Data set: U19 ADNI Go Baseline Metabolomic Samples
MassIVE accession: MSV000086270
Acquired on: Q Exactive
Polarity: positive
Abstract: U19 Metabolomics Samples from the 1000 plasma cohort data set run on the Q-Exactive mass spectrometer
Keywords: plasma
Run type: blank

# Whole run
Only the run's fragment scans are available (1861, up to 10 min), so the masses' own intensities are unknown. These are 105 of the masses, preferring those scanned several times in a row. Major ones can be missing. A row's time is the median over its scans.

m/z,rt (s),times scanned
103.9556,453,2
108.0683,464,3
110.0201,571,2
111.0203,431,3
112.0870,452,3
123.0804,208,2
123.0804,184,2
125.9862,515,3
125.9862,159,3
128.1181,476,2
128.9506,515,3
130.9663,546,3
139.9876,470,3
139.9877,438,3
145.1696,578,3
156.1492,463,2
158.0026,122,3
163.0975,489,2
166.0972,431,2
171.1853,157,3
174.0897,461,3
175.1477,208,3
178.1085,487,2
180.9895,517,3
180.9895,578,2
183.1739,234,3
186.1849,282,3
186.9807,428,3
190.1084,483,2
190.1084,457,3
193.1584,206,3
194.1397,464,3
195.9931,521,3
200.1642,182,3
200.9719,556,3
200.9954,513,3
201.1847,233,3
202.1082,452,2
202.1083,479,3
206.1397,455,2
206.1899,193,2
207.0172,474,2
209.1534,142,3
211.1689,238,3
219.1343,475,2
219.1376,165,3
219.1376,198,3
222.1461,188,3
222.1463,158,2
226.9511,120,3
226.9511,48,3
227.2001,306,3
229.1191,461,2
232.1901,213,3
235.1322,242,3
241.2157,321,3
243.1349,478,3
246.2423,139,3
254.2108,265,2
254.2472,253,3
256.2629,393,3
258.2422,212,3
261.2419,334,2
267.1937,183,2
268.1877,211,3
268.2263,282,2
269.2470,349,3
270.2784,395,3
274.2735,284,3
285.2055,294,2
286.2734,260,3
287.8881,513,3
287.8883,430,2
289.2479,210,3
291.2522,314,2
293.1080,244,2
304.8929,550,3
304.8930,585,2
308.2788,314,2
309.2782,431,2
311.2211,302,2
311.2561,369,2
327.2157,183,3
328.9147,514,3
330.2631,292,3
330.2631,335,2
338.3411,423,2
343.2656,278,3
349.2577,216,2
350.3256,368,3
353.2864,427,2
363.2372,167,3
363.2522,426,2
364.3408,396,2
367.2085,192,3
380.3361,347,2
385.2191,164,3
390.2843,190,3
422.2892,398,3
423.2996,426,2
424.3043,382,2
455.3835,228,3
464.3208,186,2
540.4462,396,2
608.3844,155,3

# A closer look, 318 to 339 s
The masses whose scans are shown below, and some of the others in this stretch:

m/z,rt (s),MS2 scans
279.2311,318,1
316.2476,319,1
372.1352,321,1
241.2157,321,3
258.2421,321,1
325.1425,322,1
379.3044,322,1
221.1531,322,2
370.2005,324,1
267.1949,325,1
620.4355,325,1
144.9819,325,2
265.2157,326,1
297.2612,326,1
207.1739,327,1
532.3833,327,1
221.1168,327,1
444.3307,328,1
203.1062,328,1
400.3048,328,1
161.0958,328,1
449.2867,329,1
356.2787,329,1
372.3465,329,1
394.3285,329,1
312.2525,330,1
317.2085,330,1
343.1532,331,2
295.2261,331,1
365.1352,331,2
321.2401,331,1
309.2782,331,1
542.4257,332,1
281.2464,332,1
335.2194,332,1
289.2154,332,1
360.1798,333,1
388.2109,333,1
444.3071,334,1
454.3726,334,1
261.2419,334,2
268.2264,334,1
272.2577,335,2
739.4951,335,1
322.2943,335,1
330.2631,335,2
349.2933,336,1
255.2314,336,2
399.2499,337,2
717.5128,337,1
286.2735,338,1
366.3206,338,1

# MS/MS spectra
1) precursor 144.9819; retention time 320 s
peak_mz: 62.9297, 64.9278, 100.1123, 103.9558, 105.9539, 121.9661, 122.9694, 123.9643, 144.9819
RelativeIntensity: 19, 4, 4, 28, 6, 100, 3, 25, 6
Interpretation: Likely inorganic or metal-containing ion. Confidence 0.80.

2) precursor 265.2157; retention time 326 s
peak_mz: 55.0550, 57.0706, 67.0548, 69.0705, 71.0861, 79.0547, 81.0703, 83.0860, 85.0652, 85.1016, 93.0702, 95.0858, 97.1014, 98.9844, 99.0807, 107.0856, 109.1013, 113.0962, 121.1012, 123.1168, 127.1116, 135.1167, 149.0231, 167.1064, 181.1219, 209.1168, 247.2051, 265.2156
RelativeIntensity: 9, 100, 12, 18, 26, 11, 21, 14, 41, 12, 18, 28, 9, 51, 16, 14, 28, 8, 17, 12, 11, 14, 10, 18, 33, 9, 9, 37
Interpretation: Composition C17H29O2+; not identified further. Confidence 1.00.
Peaks:
  265.2156 C17H29O2+ (precursor)
  247.2051 C17H27O+
  181.1219 C11H17O2+
  167.1064 C10H15O2+
  127.1116 C8H15O+
  113.0962 C7H13O+
  109.1013 C8H13+
  107.0856 C8H11+
  99.0807 C6H11O+
  97.1014 C7H13+
  95.0858 C7H11+
  93.0702 C7H9+
  85.1016 C6H13+
  85.0652 C5H9O+
  83.0860 C6H11+
  81.0703 C6H9+
  79.0547 C6H7+
  71.0861 C5H11+
  69.0705 C5H9+
  67.0548 C5H7+
  57.0706 C4H9+
  55.0550 C4H7+

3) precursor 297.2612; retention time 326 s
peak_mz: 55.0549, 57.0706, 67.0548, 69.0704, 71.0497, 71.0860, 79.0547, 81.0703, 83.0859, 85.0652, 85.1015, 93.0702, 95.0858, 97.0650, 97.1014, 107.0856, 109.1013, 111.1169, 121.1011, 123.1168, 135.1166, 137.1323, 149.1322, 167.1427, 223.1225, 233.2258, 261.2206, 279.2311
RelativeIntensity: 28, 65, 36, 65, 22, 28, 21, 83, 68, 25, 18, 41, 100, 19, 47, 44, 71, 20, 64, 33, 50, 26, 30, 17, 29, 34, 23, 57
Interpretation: Tentatively the lipid FA 18:3 (C18H30O2, [M+NH4]+). What was isolated is the M+1 isotope of that ion. Confidence 0.50.

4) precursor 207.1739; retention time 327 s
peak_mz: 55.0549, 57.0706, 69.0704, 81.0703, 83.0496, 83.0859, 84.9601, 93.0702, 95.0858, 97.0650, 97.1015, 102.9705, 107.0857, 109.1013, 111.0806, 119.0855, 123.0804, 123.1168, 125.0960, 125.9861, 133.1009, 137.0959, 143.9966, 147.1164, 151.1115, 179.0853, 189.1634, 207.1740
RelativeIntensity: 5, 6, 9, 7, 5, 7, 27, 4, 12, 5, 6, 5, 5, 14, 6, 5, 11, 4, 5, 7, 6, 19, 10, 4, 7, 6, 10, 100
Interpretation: Composition C14H23O+; not identified further. Confidence 0.94.
Peaks:
  207.1740 C14H23O+ (precursor)
  189.1634 C14H21+
  151.1115 C10H15O+
  147.1164 C11H15+
  137.0959 C9H13O+
  133.1009 C10H13+
  125.0960 C8H13O+
  123.0804 C8H11O+
  119.0855 C9H11+
  111.0806 C7H11O+
  109.1013 C8H13+
  107.0857 C8H11+
  97.1015 C7H13+
  97.0650 C6H9O+
  95.0858 C7H11+
  93.0702 C7H9+
  83.0859 C6H11+
  83.0496 C5H7O+
  81.0703 C6H9+
  69.0704 C5H9+
  57.0706 C4H9+
  55.0549 C4H7+

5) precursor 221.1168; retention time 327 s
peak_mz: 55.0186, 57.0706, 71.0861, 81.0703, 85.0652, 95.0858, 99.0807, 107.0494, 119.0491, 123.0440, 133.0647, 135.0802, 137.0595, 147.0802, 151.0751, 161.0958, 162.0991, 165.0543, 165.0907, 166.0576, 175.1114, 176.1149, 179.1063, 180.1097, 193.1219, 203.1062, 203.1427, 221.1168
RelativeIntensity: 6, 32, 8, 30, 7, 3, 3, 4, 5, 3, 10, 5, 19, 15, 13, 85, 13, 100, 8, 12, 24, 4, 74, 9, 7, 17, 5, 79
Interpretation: Composition C13H17O3+; not identified further. Confidence 1.00.
Peaks:
  221.1168 C13H17O3+ (precursor)
  203.1062 C13H15O2+
  193.1219 C12H17O2+
  179.1063 C11H15O2+
  175.1114 C12H15O+
  165.0907 C10H13O2+
  165.0543 C9H9O3+
  161.0958 C11H13O+
  151.0751 C9H11O2+
  147.0802 C10H11O+
  137.0595 C8H9O2+
  135.0802 C9H11O+
  133.0647 C9H9O+
  119.0491 C8H7O+
  85.0652 C5H9O+
  81.0703 C6H9+
  71.0861 C5H11+
  57.0706 C4H9+
  55.0186 C3H3O+

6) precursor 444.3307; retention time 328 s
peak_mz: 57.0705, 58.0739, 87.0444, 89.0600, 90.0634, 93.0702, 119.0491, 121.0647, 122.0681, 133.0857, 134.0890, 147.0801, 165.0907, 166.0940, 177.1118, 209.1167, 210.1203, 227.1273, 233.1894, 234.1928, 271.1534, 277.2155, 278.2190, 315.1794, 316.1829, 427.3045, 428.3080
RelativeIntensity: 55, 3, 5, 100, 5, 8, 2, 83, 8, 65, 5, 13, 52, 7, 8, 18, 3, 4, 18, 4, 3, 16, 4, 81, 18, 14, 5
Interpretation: Likely CC(C)(C)CC(C)(C)c1ccc(OCCOCCOCCOCCOCCO)cc1 (C24H42O6, [M+NH4]+). Confidence 0.76. Likely class: Benzene and substituted derivatives.
Peaks:
  233.1894 C16H25O+ from *CCOc1ccc(C(C)(C)CC(C)(C)C)cc1
  227.1273 C12H19O4+
  209.1167 C12H17O3+
  165.0907 C10H13O2+
  147.0801 C10H11O+
  121.0647 C8H9O+
  93.0702 C7H9+
  87.0444 C4H7O2+
  57.0705 C4H9+ from *C(C)(C)C
Structure candidates for C24H42O6 [M+NH4]+, most likely first:
  CC(C)(C)CC(C)(C)c1ccc(OCCOCCOCCOCCOCCO)cc1: 0.76
  other: 0.24

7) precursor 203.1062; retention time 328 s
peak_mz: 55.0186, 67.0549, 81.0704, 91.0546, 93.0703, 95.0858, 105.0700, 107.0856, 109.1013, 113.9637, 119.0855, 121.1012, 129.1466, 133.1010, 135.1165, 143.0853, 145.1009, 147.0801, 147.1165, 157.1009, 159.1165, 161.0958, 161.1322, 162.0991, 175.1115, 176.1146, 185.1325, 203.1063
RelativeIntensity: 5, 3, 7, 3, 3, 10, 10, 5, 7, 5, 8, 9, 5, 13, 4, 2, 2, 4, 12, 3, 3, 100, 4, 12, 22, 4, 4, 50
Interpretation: Composition C13H15O2+; not identified further. Confidence 1.00.
Peaks:
  203.1063 C13H15O2+ (precursor)
  175.1115 C12H15O+
  161.0958 C11H13O+
  147.1165 C11H15+
  147.0801 C10H11O+
  133.1010 C10H13+
  119.0855 C9H11+
  107.0856 C8H11+
  105.0700 C8H9+
  95.0858 C7H11+
  81.0704 C6H9+
  55.0186 C3H3O+

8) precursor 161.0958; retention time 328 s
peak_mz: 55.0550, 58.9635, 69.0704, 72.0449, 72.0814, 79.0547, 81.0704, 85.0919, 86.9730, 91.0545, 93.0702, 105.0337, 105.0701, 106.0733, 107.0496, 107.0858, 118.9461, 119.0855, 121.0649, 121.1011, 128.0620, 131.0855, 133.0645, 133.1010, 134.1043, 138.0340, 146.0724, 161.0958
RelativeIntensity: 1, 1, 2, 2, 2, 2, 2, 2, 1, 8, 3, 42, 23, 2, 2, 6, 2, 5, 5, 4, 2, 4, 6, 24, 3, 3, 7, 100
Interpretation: Composition C11H13O+; not identified further. Confidence 1.00.
Peaks:
  161.0958 C11H13O+ (precursor)
  146.0724 C10H10O+•
  133.1010 C10H13+
  133.0645 C9H9O+
  131.0855 C10H11+
  121.0649 C8H9O+
  119.0855 C9H11+
  107.0858 C8H11+
  107.0496 C7H7O+
  105.0701 C8H9+
  105.0337 C7H5O+
  93.0702 C7H9+
  91.0545 C7H7+
  79.0547 C6H7+
  69.0704 C5H9+

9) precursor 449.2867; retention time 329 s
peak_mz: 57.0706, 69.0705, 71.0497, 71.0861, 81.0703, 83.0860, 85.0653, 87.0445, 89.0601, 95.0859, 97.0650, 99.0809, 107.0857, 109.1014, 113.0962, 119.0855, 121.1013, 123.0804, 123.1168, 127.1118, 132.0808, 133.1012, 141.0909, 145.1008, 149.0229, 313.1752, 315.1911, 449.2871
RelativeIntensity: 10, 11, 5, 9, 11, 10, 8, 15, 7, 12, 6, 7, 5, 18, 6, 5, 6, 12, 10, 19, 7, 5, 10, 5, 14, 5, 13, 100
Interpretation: Appears at about the same time as scan 6, and the two masses fit one molecule, C24H42O6, as [M+NH4]+ there and [M+Na]+ here. Likely CC(C)(C)CC(C)(C)c1ccc(OCCOCCOCCOCCOCCO)cc1 (C24H42O6, [M+Na]+). Confidence 0.71. Likely class: Benzene and substituted derivatives. This ion alone may not settle the call.
Peaks:
  449.2871 C24H42NaO6+ (precursor)
  149.0229 C8H5O3+
  145.1008 C11H13+
  141.0909 C8H13O2+
  133.1012 C10H13+
  127.1118 C8H15O+
  123.0804 C8H11O+
  119.0855 C9H11+
  113.0962 C7H13O+
  109.1014 C8H13+
  107.0857 C8H11+
  99.0809 C6H11O+
  97.0650 C6H9O+
  95.0859 C7H11+
  87.0445 C4H7O2+
  85.0653 C5H9O+
  83.0860 C6H11+
  81.0703 C6H9+
  71.0861 C5H11+ from *CC(C)(C)C
  71.0497 C4H7O+
  69.0705 C5H9+
  57.0706 C4H9+ from *C(C)(C)C

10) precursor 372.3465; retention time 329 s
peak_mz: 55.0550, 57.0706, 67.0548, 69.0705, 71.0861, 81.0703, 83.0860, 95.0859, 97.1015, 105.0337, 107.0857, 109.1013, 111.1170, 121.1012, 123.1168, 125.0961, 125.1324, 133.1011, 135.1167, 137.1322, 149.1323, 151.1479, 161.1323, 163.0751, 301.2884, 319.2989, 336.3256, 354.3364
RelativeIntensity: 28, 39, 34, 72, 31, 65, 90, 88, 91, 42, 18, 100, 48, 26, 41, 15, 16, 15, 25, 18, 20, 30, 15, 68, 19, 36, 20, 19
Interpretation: Composition C22H46NO3+; not identified further. Confidence 0.99.
Peaks:
  354.3364 C22H44NO2+
  336.3256 C22H42NO+
  319.2989 C22H39O+
  301.2884 C22H37+
  161.1323 C12H17+
  151.1479 C11H19+
  149.1323 C11H17+
  137.1322 C10H17+
  133.1011 C10H13+
  125.1324 C9H17+
  125.0961 C8H13O+
  111.1170 C8H15+
  109.1013 C8H13+
  107.0857 C8H11+
  97.1015 C7H13+
  95.0859 C7H11+
  83.0860 C6H11+
  81.0703 C6H9+
  71.0861 C5H11+
  69.0705 C5H9+
  67.0548 C5H7+
  57.0706 C4H9+
  55.0550 C4H7+

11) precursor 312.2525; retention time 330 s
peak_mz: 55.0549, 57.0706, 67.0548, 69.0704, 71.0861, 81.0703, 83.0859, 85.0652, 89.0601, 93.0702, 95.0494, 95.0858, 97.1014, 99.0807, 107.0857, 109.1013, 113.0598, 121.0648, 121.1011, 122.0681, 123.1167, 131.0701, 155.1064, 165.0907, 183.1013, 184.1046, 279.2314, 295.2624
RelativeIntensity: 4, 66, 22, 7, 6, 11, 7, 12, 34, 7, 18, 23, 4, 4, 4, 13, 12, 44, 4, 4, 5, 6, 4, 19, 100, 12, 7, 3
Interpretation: Tentatively NP-40, CC(C)(C)CC(C)(C)c1ccc(OCCOCCO)cc1 (C18H30O3, [M+NH4]+). Confidence 0.51.
Peaks:
  183.1013 C10H15O3+
  165.0907 C10H13O2+
  131.0701 C6H11O3+
  121.0648 C8H9O+
  113.0598 C6H9O2+
  109.1013 C8H13+
  95.0858 C7H11+
  95.0494 C6H7O+
  93.0702 C7H9+
  85.0652 C5H9O+
  83.0859 C6H11+
  81.0703 C6H9+
  71.0861 C5H11+
  69.0704 C5H9+
  67.0548 C5H7+
  57.0706 C4H9+
Structure candidates for C18H30O3 [M+NH4]+, most likely first:
  NP-40, CC(C)(C)CC(C)(C)c1ccc(OCCOCCO)cc1: 0.51
  2-[2-[2-(2,4,4-trimethylpentan-2-yl)phenoxy]ethoxy]ethanol, CC(C)(C)CC(C)(C)c1ccccc1OCCOCCO: 0.04
  other: 0.45

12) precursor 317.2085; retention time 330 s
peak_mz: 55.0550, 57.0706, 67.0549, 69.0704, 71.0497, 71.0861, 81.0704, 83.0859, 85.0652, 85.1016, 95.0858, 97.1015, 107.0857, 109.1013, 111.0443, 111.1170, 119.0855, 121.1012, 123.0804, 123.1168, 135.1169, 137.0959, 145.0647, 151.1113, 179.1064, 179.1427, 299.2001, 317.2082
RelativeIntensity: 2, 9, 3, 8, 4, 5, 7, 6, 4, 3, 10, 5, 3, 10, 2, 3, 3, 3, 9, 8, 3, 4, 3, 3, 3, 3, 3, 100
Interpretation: Elutes with scan 11, and the two masses fit one molecule, C18H30O3, as [M+NH4]+ there and [M+Na]+ here. So this ion is probably C18H30NaO3+.
Peaks:
  317.2082 C18H30NaO3+ (precursor)
  179.1427 C12H19O+
  179.1064 C11H15O2+
  151.1113 C10H15O+
  145.0647 C10H9O+
  137.0959 C9H13O+
  123.0804 C8H11O+
  119.0855 C9H11+
  111.1170 C8H15+
  111.0443 C6H7O2+
  109.1013 C8H13+
  107.0857 C8H11+
  97.1015 C7H13+
  95.0858 C7H11+
  85.1016 C6H13+
  85.0652 C5H9O+
  83.0859 C6H11+
  81.0704 C6H9+
  71.0861 C5H11+
  71.0497 C4H7O+
  69.0704 C5H9+
  67.0549 C5H7+
  57.0706 C4H9+
  55.0550 C4H7+

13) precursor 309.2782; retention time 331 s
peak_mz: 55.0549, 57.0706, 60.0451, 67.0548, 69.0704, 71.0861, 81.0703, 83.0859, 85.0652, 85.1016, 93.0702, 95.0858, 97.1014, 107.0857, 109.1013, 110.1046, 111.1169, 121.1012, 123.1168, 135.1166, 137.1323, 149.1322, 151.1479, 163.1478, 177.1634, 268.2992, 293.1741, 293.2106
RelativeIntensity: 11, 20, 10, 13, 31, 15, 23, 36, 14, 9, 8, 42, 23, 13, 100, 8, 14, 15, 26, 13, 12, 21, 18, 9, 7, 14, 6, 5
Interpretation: Composition C20H37O2+; not identified further. Confidence 1.00. Likely class: Fatty Acyls.
Peaks:
  177.1634 C13H21+
  163.1478 C12H19+
  151.1479 C11H19+
  149.1322 C11H17+
  137.1323 C10H17+
  111.1169 C8H15+
  109.1013 C8H13+
  107.0857 C8H11+
  97.1014 C7H13+
  95.0858 C7H11+
  93.0702 C7H9+
  85.1016 C6H13+
  85.0652 C5H9O+
  83.0859 C6H11+
  81.0703 C6H9+
  71.0861 C5H11+
  69.0704 C5H9+
  67.0548 C5H7+
  57.0706 C4H9+
  55.0549 C4H7+

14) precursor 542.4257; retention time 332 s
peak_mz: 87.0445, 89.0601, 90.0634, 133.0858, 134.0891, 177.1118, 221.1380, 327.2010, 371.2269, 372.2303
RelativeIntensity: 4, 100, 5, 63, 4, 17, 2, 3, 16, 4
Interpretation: C27H60NO9+; most likely C27H56O9 as [M+NH4]+. No structure assigned. Confidence 0.99. Likely class: Organooxygen compounds.
Peaks:
  371.2269 C16H35O9+
  177.1118 C8H17O4+
  133.0858 C6H13O3+
  89.0601 C4H9O2+
  87.0445 C4H7O2+
Structure candidates for C27H56O9 [M+NH4]+, most likely first:
  CCCCCCCCCCCOCCOCCOCCOCCOCCOCCOCCOCCO: 0.18
  CCCCCCCCCC(C)OCCOCCOCCOCCOCCOCCOCCOCCO (in silico): 0.10
  CCCCCCCCC(CC)OCCOCCOCCOCCOCCOCCOCCOCCO (in silico): 0.04
  other: 0.68

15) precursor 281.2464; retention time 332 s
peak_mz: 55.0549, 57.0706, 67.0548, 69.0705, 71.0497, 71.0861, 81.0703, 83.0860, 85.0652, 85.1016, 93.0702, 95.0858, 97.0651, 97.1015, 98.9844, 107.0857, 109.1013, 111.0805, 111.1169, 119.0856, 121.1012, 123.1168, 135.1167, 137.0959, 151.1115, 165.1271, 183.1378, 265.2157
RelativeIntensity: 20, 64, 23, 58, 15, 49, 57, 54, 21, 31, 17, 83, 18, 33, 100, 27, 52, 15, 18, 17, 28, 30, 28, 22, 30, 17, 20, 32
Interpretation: Composition C18H33O2+; not identified further. Confidence 1.00.
Peaks:
  265.2157 C17H29O2+
  183.1378 C11H19O2+
  165.1271 C11H17O+
  151.1115 C10H15O+
  137.0959 C9H13O+
  119.0856 C9H11+
  111.1169 C8H15+
  111.0805 C7H11O+
  109.1013 C8H13+
  107.0857 C8H11+
  97.1015 C7H13+
  97.0651 C6H9O+
  95.0858 C7H11+
  93.0702 C7H9+
  85.1016 C6H13+
  85.0652 C5H9O+
  83.0860 C6H11+
  81.0703 C6H9+
  71.0861 C5H11+
  71.0497 C4H7O+
  69.0705 C5H9+
  67.0548 C5H7+
  57.0706 C4H9+
  55.0549 C4H7+

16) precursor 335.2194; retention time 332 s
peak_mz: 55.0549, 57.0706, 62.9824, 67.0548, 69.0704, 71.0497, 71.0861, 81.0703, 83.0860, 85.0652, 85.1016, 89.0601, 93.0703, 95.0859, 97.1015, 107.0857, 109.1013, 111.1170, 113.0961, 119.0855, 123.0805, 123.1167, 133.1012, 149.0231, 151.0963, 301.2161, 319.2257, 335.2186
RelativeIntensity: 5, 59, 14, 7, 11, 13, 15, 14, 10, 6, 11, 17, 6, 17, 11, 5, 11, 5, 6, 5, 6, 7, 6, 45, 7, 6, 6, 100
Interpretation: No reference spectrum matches. No confident formula. Small ions: 133.1012 C10H13+, 123.0805 C8H11O+, 119.0855 C9H11+, 113.0961 C7H13O+, 111.1170 C8H15+, 109.1013 C8H13+, 107.0857 C8H11+, 97.1015 C7H13+, 95.0859 C7H11+, 93.0703 C7H9+, 89.0601 C4H9O2+, 85.1016 C6H13+, 85.0652 C5H9O+, 83.0860 C6H11+, 81.0703 C6H9+, 71.0861 C5H11+, 71.0497 C4H7O+.

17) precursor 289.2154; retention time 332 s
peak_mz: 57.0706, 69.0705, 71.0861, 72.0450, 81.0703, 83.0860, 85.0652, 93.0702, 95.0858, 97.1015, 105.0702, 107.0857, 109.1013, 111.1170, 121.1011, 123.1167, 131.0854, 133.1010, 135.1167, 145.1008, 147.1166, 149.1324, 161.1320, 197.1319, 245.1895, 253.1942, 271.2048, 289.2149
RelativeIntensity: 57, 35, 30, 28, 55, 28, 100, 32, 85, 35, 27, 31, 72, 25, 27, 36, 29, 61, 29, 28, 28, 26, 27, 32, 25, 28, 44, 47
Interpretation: Composition C19H29O2+; not identified further. Confidence 1.00.
Peaks:
  289.2149 C19H29O2+ (precursor)
  245.1895 C17H25O+
  161.1320 C12H17+
  149.1324 C11H17+
  147.1166 C11H15+
  145.1008 C11H13+
  133.1010 C10H13+
  131.0854 C10H11+
  111.1170 C8H15+
  109.1013 C8H13+
  107.0857 C8H11+
  105.0702 C8H9+
  97.1015 C7H13+
  95.0858 C7H11+
  93.0702 C7H9+
  85.0652 C5H9O+
  83.0860 C6H11+
  81.0703 C6H9+
  71.0861 C5H11+
  69.0705 C5H9+
  57.0706 C4H9+

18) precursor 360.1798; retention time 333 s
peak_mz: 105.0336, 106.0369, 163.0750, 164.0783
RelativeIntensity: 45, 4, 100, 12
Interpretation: Tentatively Di(propylene glycol) dibenzoate, CC(COCC(C)OC(=O)c1ccccc1)OC(=O)c1ccccc1 (C20H22O5, [M+NH4]+). Confidence 0.63. Likely class: Benzene and substituted derivatives.
Peaks:
  163.0750 C10H11O2+
  105.0336 C7H5O+
Structure candidates for C20H22O5 [M+NH4]+, most likely first:
  Di(propylene glycol) dibenzoate, CC(COCC(C)OC(=O)c1ccccc1)OC(=O)c1ccccc1: 0.63
  2-(2-benzoyloxypropoxy)propyl benzoate, CC(COC(=O)c1ccccc1)OCC(C)OC(=O)c1ccccc1: 0.14
  2-(1-benzoyloxypropan-2-yloxy)propyl benzoate, CC(COC(=O)c1ccccc1)OC(C)COC(=O)c1ccccc1: 0.06
  3-(3-benzoyloxypropoxy)propyl benzoate, O=C(OCCCOCCCOC(=O)c1ccccc1)c1ccccc1: 0.04
  other: 0.13

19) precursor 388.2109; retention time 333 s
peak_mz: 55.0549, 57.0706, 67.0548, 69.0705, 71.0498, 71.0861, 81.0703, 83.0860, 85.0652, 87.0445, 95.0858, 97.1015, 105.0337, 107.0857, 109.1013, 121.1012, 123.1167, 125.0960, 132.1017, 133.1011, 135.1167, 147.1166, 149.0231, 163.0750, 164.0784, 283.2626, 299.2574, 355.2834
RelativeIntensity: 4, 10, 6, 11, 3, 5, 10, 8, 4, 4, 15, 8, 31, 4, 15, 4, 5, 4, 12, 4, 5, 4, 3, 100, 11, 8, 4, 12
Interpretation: Composition C22H30NO5+; not identified further. Confidence 0.98.
Peaks:
  163.0750 C10H11O2+
  109.1013 C8H13+
  105.0337 C7H5O+
  97.1015 C7H13+
  95.0858 C7H11+
  87.0445 C4H7O2+
  83.0860 C6H11+
  81.0703 C6H9+
  71.0861 C5H11+
  69.0705 C5H9+
  67.0548 C5H7+
  57.0706 C4H9+

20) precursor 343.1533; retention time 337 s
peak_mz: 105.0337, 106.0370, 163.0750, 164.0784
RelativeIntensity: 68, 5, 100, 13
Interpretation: Elutes with scan 18, and the two masses fit one molecule, C20H22O5, as [M+NH4]+ there and [M+H]+ here. That would make the ion C20H23O5+.
Peaks:
  163.0750 C10H11O2+
  105.0337 C7H5O+

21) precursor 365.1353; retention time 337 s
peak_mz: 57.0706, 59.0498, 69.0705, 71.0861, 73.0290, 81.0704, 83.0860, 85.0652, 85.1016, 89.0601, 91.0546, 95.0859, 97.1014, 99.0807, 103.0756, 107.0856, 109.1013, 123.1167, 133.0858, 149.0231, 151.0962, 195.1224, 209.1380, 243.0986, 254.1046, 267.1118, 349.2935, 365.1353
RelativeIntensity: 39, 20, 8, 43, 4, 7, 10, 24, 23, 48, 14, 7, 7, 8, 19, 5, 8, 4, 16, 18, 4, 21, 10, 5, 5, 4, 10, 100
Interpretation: Appears at about the same time as scan 18, and the two masses fit one molecule, C20H22O5, as [M+NH4]+ there and [M+Na]+ here. So this ion is probably C20H22NaO5+.
Peaks:
  365.1353 C20H22NaO5+ (precursor)
  243.0986 C13H16NaO3+
  151.0962 C6H15O4+
  149.0231 C8H5O3+
  109.1013 C8H13+
  107.0856 C8H11+
  103.0756 C5H11O2+
  99.0807 C6H11O+
  97.1014 C7H13+
  95.0859 C7H11+
  91.0546 C7H7+
  85.1016 C6H13+
  85.0652 C5H9O+
  83.0860 C6H11+
  81.0704 C6H9+
  73.0290 C3H5O2+
  71.0861 C5H11+
  69.0705 C5H9+
  59.0498 C3H7O+
  57.0706 C4H9+

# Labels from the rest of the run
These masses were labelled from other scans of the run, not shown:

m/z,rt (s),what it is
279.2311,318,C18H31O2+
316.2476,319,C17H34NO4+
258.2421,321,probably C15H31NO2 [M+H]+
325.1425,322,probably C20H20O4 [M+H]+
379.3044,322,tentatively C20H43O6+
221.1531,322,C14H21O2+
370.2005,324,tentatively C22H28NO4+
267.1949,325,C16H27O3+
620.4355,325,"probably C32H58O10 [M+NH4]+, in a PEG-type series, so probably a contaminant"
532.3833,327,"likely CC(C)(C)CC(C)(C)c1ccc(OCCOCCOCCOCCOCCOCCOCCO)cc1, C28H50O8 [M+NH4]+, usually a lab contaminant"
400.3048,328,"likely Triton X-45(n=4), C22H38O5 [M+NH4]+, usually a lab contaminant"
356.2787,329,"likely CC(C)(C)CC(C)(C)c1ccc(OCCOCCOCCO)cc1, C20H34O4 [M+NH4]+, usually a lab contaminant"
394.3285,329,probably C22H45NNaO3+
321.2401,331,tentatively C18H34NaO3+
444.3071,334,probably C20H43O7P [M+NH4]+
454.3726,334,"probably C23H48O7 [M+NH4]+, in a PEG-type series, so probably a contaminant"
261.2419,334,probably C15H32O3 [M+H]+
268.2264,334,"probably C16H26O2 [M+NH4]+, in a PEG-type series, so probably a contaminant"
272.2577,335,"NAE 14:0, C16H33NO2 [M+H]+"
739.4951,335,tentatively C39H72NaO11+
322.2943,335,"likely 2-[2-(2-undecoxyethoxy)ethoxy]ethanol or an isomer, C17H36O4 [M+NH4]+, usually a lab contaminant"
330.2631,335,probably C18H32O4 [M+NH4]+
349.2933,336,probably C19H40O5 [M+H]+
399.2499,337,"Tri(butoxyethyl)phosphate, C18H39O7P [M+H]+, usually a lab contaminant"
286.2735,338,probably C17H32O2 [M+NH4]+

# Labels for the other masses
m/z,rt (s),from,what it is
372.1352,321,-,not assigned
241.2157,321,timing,probably [M+H-NH3]+ of the molecule that gives 258.2421 (C15H31NO2)
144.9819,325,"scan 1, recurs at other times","probably an inorganic or metal-containing ion (perhaps background, or a peak's tail)"
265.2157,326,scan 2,C17H29O2+
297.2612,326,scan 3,perhaps an isotope peak of C18H34NO2+
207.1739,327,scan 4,C14H23O+
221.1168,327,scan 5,C13H17O3+
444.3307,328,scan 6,"likely CC(C)(C)CC(C)(C)c1ccc(OCCOCCOCCOCCOCCO)cc1, C24H42O6 [M+NH4]+, usually a lab contaminant"
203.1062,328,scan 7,C13H15O2+
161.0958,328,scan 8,C11H13O+
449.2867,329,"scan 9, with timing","probably [M+Na]+ of the molecule that gives 444.3307 (likely CC(C)(C)CC(C)(C)c1ccc(OCCOCCOCCOCCOCCO)cc1), usually a lab contaminant"
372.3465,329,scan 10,C22H46NO3+
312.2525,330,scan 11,"tentatively NP-40, C18H30O3 [M+NH4]+, usually a lab contaminant"
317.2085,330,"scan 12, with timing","probably [M+Na]+ of the molecule that gives 312.2525 (tentatively NP-40), usually a lab contaminant"
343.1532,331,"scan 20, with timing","probably [M+H]+ of the molecule that gives 360.1798 (tentatively Di(propylene glycol) dibenzoate), usually a lab contaminant"
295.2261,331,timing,"probably [M+H]+ of the molecule that gives 312.2525 (tentatively NP-40), usually a lab contaminant"
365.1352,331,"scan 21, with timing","probably [M+Na]+ of the molecule that gives 360.1798 (tentatively Di(propylene glycol) dibenzoate), usually a lab contaminant"
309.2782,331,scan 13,C20H37O2+
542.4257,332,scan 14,"probably C27H56O9 [M+NH4]+, in a PEG-type series, so probably a contaminant"
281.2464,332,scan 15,C18H33O2+
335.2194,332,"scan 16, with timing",probably [M+Na]+ of the molecule that gives 330.2631 (C18H32O4)
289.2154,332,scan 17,C19H29O2+
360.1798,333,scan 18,"tentatively Di(propylene glycol) dibenzoate, C20H22O5 [M+NH4]+, usually a lab contaminant"
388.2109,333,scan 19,C22H30NO5+
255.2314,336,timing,probably [M+H-NH3]+ of the molecule that gives 272.2577 (NAE 14:0)
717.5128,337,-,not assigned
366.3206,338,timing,probably [M+NH4]+ of the molecule that gives 349.2933 (C19H40O5)

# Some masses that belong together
- At 321 s, 2 masses probably come from one molecule, C15H31NO2: 258.2421 [M+H]+ and 241.2157 [M+H-NH3]+.
- At 328 s, 2 masses probably come from one molecule, likely CC(C)(C)CC(C)(C)c1ccc(OCCOCCOCCOCCOCCO)cc1 (C24H42O6), usually a lab contaminant: 444.3307 [M+NH4]+ and 449.2867 [M+Na]+.
- At 330 s, 3 masses probably come from one molecule, tentatively NP-40 (C18H30O3), usually a lab contaminant: 312.2525 [M+NH4]+, 295.2261 [M+H]+ and 317.2085 [M+Na]+.
- At 333 s, 3 masses probably come from one molecule, tentatively Di(propylene glycol) dibenzoate (C20H22O5), usually a lab contaminant: 360.1798 [M+NH4]+, 343.1532 [M+H]+ and 365.1352 [M+Na]+.
- At 335 s, 2 masses probably come from one molecule, NAE 14:0 (C16H33NO2): 272.2577 [M+H]+ and 255.2314 [M+H-NH3]+.
- At 335 s, 2 masses probably come from one molecule, C18H32O4: 330.2631 [M+NH4]+ and 335.2194 [M+Na]+.
- At 336 s, 2 masses probably come from one molecule, C19H40O5: 349.2933 [M+H]+ and 366.3206 [M+NH4]+.